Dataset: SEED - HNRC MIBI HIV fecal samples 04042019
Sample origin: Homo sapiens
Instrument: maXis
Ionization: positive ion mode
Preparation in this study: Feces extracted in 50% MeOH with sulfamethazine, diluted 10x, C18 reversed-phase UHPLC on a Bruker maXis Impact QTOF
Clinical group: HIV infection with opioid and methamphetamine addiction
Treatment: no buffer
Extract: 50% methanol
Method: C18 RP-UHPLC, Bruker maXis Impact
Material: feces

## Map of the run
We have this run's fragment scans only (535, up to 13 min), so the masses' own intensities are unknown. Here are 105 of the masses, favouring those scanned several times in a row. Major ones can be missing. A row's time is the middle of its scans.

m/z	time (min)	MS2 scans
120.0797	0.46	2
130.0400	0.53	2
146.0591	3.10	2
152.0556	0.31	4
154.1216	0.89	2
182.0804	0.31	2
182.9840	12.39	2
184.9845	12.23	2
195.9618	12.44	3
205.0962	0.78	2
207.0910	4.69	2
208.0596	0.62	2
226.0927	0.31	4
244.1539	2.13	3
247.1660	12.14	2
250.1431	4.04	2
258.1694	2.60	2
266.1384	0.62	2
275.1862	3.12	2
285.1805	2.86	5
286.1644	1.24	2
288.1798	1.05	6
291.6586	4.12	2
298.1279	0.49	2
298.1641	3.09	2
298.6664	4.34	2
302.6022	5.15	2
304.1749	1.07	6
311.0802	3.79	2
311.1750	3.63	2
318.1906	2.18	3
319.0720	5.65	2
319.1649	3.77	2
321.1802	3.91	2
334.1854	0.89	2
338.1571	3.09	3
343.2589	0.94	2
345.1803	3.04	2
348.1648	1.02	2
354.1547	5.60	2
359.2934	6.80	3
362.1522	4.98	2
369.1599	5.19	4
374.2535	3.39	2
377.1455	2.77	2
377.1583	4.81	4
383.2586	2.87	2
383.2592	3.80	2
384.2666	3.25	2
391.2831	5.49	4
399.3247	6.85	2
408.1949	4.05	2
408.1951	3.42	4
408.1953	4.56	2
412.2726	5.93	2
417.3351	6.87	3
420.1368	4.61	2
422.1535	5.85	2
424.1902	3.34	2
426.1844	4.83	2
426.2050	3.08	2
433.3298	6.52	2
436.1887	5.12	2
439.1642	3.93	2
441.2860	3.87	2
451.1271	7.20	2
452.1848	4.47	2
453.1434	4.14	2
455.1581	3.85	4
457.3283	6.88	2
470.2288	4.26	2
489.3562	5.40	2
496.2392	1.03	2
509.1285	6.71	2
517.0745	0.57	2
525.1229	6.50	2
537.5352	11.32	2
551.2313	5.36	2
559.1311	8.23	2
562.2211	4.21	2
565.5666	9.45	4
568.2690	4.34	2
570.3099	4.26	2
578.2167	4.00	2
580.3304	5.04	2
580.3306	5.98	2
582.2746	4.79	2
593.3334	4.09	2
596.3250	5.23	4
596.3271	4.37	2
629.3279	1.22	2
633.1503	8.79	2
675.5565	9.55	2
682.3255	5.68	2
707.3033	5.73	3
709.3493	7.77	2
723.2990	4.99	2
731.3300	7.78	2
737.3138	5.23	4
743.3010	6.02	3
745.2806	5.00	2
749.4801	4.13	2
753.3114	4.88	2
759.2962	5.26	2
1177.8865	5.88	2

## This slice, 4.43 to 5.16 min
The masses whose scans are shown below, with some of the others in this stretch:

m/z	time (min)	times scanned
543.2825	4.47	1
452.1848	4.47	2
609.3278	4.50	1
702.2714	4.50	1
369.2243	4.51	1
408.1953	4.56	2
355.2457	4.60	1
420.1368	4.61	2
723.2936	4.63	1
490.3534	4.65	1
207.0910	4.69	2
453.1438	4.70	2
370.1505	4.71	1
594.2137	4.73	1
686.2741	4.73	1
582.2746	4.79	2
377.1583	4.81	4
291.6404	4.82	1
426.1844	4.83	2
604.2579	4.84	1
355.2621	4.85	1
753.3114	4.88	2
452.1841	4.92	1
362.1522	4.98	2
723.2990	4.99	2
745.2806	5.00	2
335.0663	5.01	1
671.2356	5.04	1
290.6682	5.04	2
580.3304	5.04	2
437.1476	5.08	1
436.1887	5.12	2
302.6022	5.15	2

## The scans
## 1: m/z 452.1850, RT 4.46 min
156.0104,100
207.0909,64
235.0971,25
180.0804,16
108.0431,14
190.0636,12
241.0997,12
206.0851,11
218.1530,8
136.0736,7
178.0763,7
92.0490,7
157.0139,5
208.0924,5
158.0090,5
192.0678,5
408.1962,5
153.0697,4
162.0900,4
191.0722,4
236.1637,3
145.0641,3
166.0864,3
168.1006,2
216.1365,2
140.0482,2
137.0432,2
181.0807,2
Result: C21H30N3O6S+; most likely C21H29N3O6S as [M+H]+. No structure assigned. A better scan would help confirm this.
Candidates for C21H29N3O6S [M+H]+, with the chance of each:
- 0.10 CC(C)CN(CC(O)C(Cc1ccc(O)cc1)NC(=O)O)S(=O)(=O)c1ccc(N)cc1 (in silico)
- 0.90 not listed

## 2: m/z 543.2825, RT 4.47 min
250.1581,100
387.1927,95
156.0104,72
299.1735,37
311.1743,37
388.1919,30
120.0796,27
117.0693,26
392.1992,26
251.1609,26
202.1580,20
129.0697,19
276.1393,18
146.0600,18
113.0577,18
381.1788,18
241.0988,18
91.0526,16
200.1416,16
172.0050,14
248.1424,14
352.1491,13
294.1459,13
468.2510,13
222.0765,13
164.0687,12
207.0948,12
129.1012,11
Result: Neutral losses: C2H5NO2 to 468.2510. Small ions: 129.0697 C10H9+, 120.0796 C8H10N+, 117.0693 C9H9+. Often a marker: 120.0796 (phenylalanine immonium); isomers are possible.

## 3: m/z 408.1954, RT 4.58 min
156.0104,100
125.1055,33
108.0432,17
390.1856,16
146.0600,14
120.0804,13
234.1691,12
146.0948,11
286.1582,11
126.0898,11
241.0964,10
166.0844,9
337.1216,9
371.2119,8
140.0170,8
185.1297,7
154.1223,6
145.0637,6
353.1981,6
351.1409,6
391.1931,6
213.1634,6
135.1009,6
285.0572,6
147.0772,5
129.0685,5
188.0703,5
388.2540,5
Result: [M+H]+ of C20H29N3O4S; best candidate, uncertain: CC(C)(O)CN(CC(O)C(N)Cc1ccccc1)S(=O)(=O)c1ccc(N)cc1. A better scan would help confirm this.
Candidates for C20H29N3O4S [M+H]+, with the chance of each:
- 0.57 CC(C)(O)CN(CC(O)C(N)Cc1ccccc1)S(=O)(=O)c1ccc(N)cc1
- 0.43 not listed

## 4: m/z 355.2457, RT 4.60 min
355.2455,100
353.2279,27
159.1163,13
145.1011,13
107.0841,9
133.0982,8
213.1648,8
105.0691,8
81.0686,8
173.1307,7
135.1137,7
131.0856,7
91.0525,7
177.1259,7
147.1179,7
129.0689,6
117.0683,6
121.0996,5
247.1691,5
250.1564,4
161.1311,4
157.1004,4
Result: Tentative composition C20H35O5+. This spectrum alone may not be enough to confirm it.

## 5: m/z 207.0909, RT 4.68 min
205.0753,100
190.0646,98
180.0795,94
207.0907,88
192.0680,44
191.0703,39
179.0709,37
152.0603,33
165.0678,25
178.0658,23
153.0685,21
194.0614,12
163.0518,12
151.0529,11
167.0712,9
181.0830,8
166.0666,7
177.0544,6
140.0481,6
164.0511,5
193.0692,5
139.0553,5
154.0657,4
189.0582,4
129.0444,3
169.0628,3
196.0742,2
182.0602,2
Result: Neutral losses: NH3 to 190.0646, HCN to 180.0795. Assigned product ions: 190.0646 C14H8N+, 180.0795 C13H10N+. Ion formula C14H11N2+; adduct and structure open. Possibly formed in the source.

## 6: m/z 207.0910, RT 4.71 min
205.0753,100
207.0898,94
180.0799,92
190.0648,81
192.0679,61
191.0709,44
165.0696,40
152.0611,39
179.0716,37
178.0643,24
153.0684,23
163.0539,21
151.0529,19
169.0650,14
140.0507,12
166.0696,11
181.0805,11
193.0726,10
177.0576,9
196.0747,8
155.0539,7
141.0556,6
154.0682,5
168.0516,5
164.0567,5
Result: Neutral losses: NH3 to 190.0648, HCN to 180.0799. Assigned ions: 190.0648 C14H8N+, 180.0799 C13H10N+. Ion formula C14H11N2+; adduct and structure open. Possibly formed in the source.

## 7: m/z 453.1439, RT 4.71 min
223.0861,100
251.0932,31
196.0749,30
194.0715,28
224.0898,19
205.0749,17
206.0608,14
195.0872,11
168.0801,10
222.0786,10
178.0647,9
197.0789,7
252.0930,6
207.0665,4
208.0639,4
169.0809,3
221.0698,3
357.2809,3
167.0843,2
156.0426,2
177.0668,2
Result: C22H22ClN6O3+; most likely C22H21ClN6O3 as [M+H]+. No structure assigned.
Candidates for C22H21ClN6O3 [M+H]+, with the chance of each:
- 0.09 CCCCc1nc(Cl)c(C(=O)O)n1Cc1ccc(-c2ccccc2-c2nn[nH]n2)c(O)c1 (in silico)
- 0.08 CCCCc1nc(Cl)c(C(=O)O)n1Cc1ccc(-c2ccc(O)cc2-c2nn[nH]n2)cc1
- 0.04 CCCCc1nc(Cl)c(C(=O)O)n1Cc1ccc(-c2cc(O)ccc2-c2nn[nH]n2)cc1 (in silico)
- 0.79 not listed

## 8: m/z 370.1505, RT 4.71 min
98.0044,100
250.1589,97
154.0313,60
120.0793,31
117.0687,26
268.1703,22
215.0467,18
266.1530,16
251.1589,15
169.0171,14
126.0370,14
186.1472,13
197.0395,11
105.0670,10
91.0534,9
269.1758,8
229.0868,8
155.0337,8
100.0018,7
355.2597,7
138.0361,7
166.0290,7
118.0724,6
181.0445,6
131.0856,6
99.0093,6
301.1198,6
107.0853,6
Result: Small ions: 131.0856 C10H11+, 120.0793 C8H10N+, 117.0687 C9H9+, 100.0018 C3H2NO3+, 91.0534 C7H7+. Often a marker: 120.0793 (phenylalanine immonium); isomers are possible.

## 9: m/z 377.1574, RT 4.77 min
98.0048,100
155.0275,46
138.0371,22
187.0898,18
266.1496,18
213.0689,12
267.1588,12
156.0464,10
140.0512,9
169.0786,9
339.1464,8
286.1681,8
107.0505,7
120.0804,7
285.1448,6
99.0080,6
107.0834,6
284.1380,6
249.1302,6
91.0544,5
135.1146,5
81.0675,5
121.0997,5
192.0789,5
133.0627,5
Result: Small ions: 121.0997 C9H13+, 120.0804 C8H10N+, 91.0544 C7H7+.

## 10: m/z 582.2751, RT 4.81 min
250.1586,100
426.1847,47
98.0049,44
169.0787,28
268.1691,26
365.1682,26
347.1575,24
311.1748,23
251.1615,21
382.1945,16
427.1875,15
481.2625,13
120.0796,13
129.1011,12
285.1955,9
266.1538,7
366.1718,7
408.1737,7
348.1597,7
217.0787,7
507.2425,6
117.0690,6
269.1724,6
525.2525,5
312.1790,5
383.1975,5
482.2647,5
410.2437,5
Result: Assigned product ions: 426.1847 C28H28NOS+, 250.1586 C18H20N+, 98.0049 C4H4NS+. [M+H]+ of C30H39N5O5S; best candidate, uncertain: CNC(=O)NC(C(=O)NC(Cc1ccccc1)CC(O)C(Cc1ccccc1)NC(=O)OCc1cncs1)C(C)C.
Candidates for C30H39N5O5S [M+H]+, with the chance of each:
- 0.65 CNC(=O)NC(C(=O)NC(Cc1ccccc1)CC(O)C(Cc1ccccc1)NC(=O)OCc1cncs1)C(C)C
- 0.35 not listed

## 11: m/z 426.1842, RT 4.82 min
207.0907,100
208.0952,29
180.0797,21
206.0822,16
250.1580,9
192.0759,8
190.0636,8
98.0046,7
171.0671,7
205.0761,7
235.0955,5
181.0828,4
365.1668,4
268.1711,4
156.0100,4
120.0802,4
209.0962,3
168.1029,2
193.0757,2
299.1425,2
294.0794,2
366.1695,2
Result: Candidate ion formulas, none certain: C23H28N3O3S+, score 0.21.

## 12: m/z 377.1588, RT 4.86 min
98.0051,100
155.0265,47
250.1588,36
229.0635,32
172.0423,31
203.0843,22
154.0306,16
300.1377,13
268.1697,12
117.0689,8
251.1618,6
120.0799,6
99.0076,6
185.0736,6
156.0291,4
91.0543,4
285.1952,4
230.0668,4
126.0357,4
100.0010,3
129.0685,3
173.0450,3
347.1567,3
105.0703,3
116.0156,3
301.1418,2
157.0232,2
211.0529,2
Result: Small ions: 120.0799 C8H10N+, 117.0689 C9H9+.

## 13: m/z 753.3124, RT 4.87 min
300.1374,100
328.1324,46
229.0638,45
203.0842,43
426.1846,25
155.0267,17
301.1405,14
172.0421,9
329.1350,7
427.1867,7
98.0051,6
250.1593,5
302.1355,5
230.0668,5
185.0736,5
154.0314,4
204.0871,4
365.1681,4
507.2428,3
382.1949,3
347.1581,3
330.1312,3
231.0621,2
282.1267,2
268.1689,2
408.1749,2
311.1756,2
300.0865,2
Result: Fragments: 250.1593 C15H24NS+, 185.0736 C8H13N2OS+, 172.0421 C7H10NO2S+, 155.0267 C6H7N2OS+, 154.0314 C7H8NOS+, 98.0051 C4H4NS+. [M+H]+ of C37H48N6O7S2; best candidate, uncertain: CC(C)C(NC(=O)N(C)Cc1csc(C(C)(O)CO)n1)C(=O)NC(Cc1ccccc1)CC(O)C(Cc1ccccc1)NC(=O)OCc1cncs1.
Candidates for C37H48N6O7S2 [M+H]+, with the chance of each:
- 0.63 CC(C)C(NC(=O)N(C)Cc1csc(C(C)(O)CO)n1)C(=O)NC(Cc1ccccc1)CC(O)C(Cc1ccccc1)NC(=O)OCc1cncs1
- 0.08 CC(C)C(NC(=O)N(C)Cc1csc(C(C)(C)OO)n1)C(=O)NC(Cc1ccccc1)CC(O)C(Cc1ccccc1)NC(=O)OCc1cncs1
- 0.29 not listed

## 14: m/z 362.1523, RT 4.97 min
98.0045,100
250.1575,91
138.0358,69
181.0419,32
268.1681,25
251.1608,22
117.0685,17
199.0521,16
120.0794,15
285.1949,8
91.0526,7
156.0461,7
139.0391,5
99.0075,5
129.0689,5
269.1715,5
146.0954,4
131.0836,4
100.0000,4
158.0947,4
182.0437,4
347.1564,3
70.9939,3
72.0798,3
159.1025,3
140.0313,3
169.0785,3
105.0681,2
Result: Small ions: 120.0794 C8H10N+, 117.0685 C9H9+. Often a marker: 120.0794 (phenylalanine immonium); isomers are possible.

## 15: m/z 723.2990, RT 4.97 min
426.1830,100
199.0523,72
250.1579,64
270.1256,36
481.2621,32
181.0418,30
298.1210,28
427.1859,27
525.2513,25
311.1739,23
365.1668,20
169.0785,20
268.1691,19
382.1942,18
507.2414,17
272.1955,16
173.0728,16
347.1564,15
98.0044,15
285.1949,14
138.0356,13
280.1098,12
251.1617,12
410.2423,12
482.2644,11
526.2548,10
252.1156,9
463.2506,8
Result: C36H47N6O6S2+; most likely C36H46N6O6S2 as [M+H]+. No structure assigned.
Candidates for C36H46N6O6S2 [M+H]+, with the chance of each:
- 0.22 CC(C)c1nc(CN(O)C(=O)NC(C(=O)NC(Cc2ccccc2)CC(O)C(Cc2ccccc2)NC(=O)OCc2cncs2)C(C)C)cs1
- 0.14 CC(C)C(NC(=O)NCc1csc(C(C)(C)O)n1)C(=O)NC(Cc1ccccc1)CC(O)C(Cc1ccccc1)NC(=O)OCc1cncs1 (in silico)
- 0.64 not listed

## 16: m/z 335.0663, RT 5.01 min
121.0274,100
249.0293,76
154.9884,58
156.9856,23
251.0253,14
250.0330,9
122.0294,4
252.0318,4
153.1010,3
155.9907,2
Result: C17H16ClO5+; most likely C17H15ClO5 as [M+H]+. No structure assigned.
Candidates for C17H15ClO5 [M+H]+, with the chance of each:
- 0.17 CC(C)(Oc1ccc(C(=O)c2ccc(Cl)c(O)c2)cc1)C(=O)O (in silico)
- 0.06 CC(C)(Oc1ccc(C(=O)c2ccc(Cl)cc2O)cc1)C(=O)O (in silico)
- 0.77 not listed

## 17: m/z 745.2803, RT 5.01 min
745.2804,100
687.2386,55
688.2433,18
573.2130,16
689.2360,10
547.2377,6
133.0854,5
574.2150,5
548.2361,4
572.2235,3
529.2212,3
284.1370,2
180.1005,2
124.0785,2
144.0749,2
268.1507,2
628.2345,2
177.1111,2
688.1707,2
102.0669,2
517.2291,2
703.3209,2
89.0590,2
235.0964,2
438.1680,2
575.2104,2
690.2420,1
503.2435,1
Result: Comes out with scan 15, and the two masses fit one molecule, C36H46N6O6S2, as [M+H]+ there and [M+Na]+ here. That would make the ion C36H46N6NaO6S2+.

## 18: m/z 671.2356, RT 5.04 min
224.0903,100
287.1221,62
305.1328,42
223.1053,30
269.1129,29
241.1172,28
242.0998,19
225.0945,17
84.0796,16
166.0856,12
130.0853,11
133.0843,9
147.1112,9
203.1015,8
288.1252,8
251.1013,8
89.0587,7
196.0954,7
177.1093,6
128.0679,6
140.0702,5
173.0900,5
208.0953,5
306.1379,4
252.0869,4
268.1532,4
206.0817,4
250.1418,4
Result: Small ions: 147.1112 C6H15N2O2+, 140.0702 C7H10NO2+, 89.0587 C4H9O2+, 84.0796 C5H10N+. Often a marker: 84.0796 (lysine or pipecolate immonium); isomers are possible.

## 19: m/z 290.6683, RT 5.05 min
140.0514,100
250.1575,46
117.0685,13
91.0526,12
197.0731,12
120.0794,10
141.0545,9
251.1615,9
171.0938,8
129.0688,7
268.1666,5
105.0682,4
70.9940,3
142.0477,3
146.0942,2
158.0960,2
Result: No annotation.

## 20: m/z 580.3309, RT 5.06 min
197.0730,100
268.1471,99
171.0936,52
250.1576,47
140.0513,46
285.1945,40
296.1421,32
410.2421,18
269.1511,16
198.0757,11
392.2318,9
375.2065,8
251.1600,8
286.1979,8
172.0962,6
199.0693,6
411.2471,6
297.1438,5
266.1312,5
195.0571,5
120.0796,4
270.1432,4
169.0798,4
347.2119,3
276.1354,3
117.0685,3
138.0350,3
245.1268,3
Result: Peaks explained: 197.0730 C9H13N2OS+, 171.0936 C8H15N2S+. Tentatively CC(C)c1nc(CN(C)C(=O)NC(C(=O)NC(Cc2ccccc2)CC(O)C(N)Cc2ccccc2)C(C)C)cs1 or a related isomer (C32H45N5O3S, [M+H]+).
Candidates for C32H45N5O3S [M+H]+, with the chance of each:
- 0.48 CC(C)c1nc(CN(C)C(=O)NC(C(=O)NC(Cc2ccccc2)CC(O)C(N)Cc2ccccc2)C(C)C)cs1
- 0.52 not listed

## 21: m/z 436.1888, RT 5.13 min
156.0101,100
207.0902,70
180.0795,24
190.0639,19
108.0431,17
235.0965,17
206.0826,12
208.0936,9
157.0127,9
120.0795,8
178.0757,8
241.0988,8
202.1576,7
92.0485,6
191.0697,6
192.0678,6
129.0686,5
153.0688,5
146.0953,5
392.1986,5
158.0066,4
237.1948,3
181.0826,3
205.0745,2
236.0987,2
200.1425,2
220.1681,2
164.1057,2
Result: Small ions: 129.0686 C10H9+, 120.0795 C8H10N+, 92.0485 C6H6N+. Candidate ion formulas, none certain: C21H30N3O5S+, score 0.16.

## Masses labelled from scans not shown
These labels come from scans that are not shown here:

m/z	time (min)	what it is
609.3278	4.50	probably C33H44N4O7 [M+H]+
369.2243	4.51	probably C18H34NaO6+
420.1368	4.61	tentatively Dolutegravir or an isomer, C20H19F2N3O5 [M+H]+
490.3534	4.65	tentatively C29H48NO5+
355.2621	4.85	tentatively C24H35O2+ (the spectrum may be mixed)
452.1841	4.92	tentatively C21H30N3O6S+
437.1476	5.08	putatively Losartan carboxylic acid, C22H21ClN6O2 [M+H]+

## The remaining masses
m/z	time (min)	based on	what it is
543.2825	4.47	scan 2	not assigned
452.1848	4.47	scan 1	probably C21H29N3O6S [M+H]+
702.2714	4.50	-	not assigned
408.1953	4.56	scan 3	tentatively CC(C)(O)CN(CC(O)C(N)Cc1ccccc1)S(=O)(=O)c1ccc(N)cc1, C20H29N3O4S [M+H]+
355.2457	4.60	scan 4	tentatively C20H35O5+
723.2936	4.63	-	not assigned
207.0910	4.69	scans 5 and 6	C14H11N2+
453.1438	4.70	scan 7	probably C22H21ClN6O3 [M+H]+
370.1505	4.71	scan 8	not assigned
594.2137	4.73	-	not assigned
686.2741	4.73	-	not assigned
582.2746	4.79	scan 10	tentatively CNC(=O)NC(C(=O)NC(Cc1ccccc1)CC(O)C(Cc1ccccc1)NC(=O)OCc1cncs1)C(C)C, C30H39N5O5S [M+H]+
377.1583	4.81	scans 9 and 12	not assigned
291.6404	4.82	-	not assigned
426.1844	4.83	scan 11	not assigned
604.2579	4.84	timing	probably [M+Na]+ of the molecule that gives 582.2746 (C30H39N5O5S)
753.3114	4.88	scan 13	tentatively CC(C)C(NC(=O)N(C)Cc1csc(C(C)(O)CO)n1)C(=O)NC(Cc1ccccc1)CC(O)C(Cc1ccccc1)NC(=O)OCc1cncs1, C37H48N6O7S2 [M+H]+
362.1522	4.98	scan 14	not assigned
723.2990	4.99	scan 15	probably C36H46N6O6S2 [M+H]+
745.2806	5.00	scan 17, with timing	probably [M+Na]+ of the molecule that gives 723.2990 (C36H46N6O6S2)
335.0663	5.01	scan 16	probably C17H15ClO5 [M+H]+
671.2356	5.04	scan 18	not assigned
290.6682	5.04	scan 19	not assigned
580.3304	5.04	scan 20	tentatively CC(C)c1nc(CN(C)C(=O)NC(C(=O)NC(Cc2ccccc2)CC(O)C(N)Cc2ccccc2)C(C)C)cs1 or an isomer, C32H45N5O3S [M+H]+
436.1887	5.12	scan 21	not assigned
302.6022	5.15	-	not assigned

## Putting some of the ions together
- At 4.79 min, 2 masses probably come from one molecule, tentatively CNC(=O)NC(C(=O)NC(Cc1ccccc1)CC(O)C(Cc1ccccc1)NC(=O)OCc1cncs1)C(C)C (C30H39N5O5S): 582.2746 [M+H]+ and 604.2579 [M+Na]+.
- At 4.99 min, 2 masses probably come from one molecule, C36H46N6O6S2: 723.2990 [M+H]+ and 745.2806 [M+Na]+.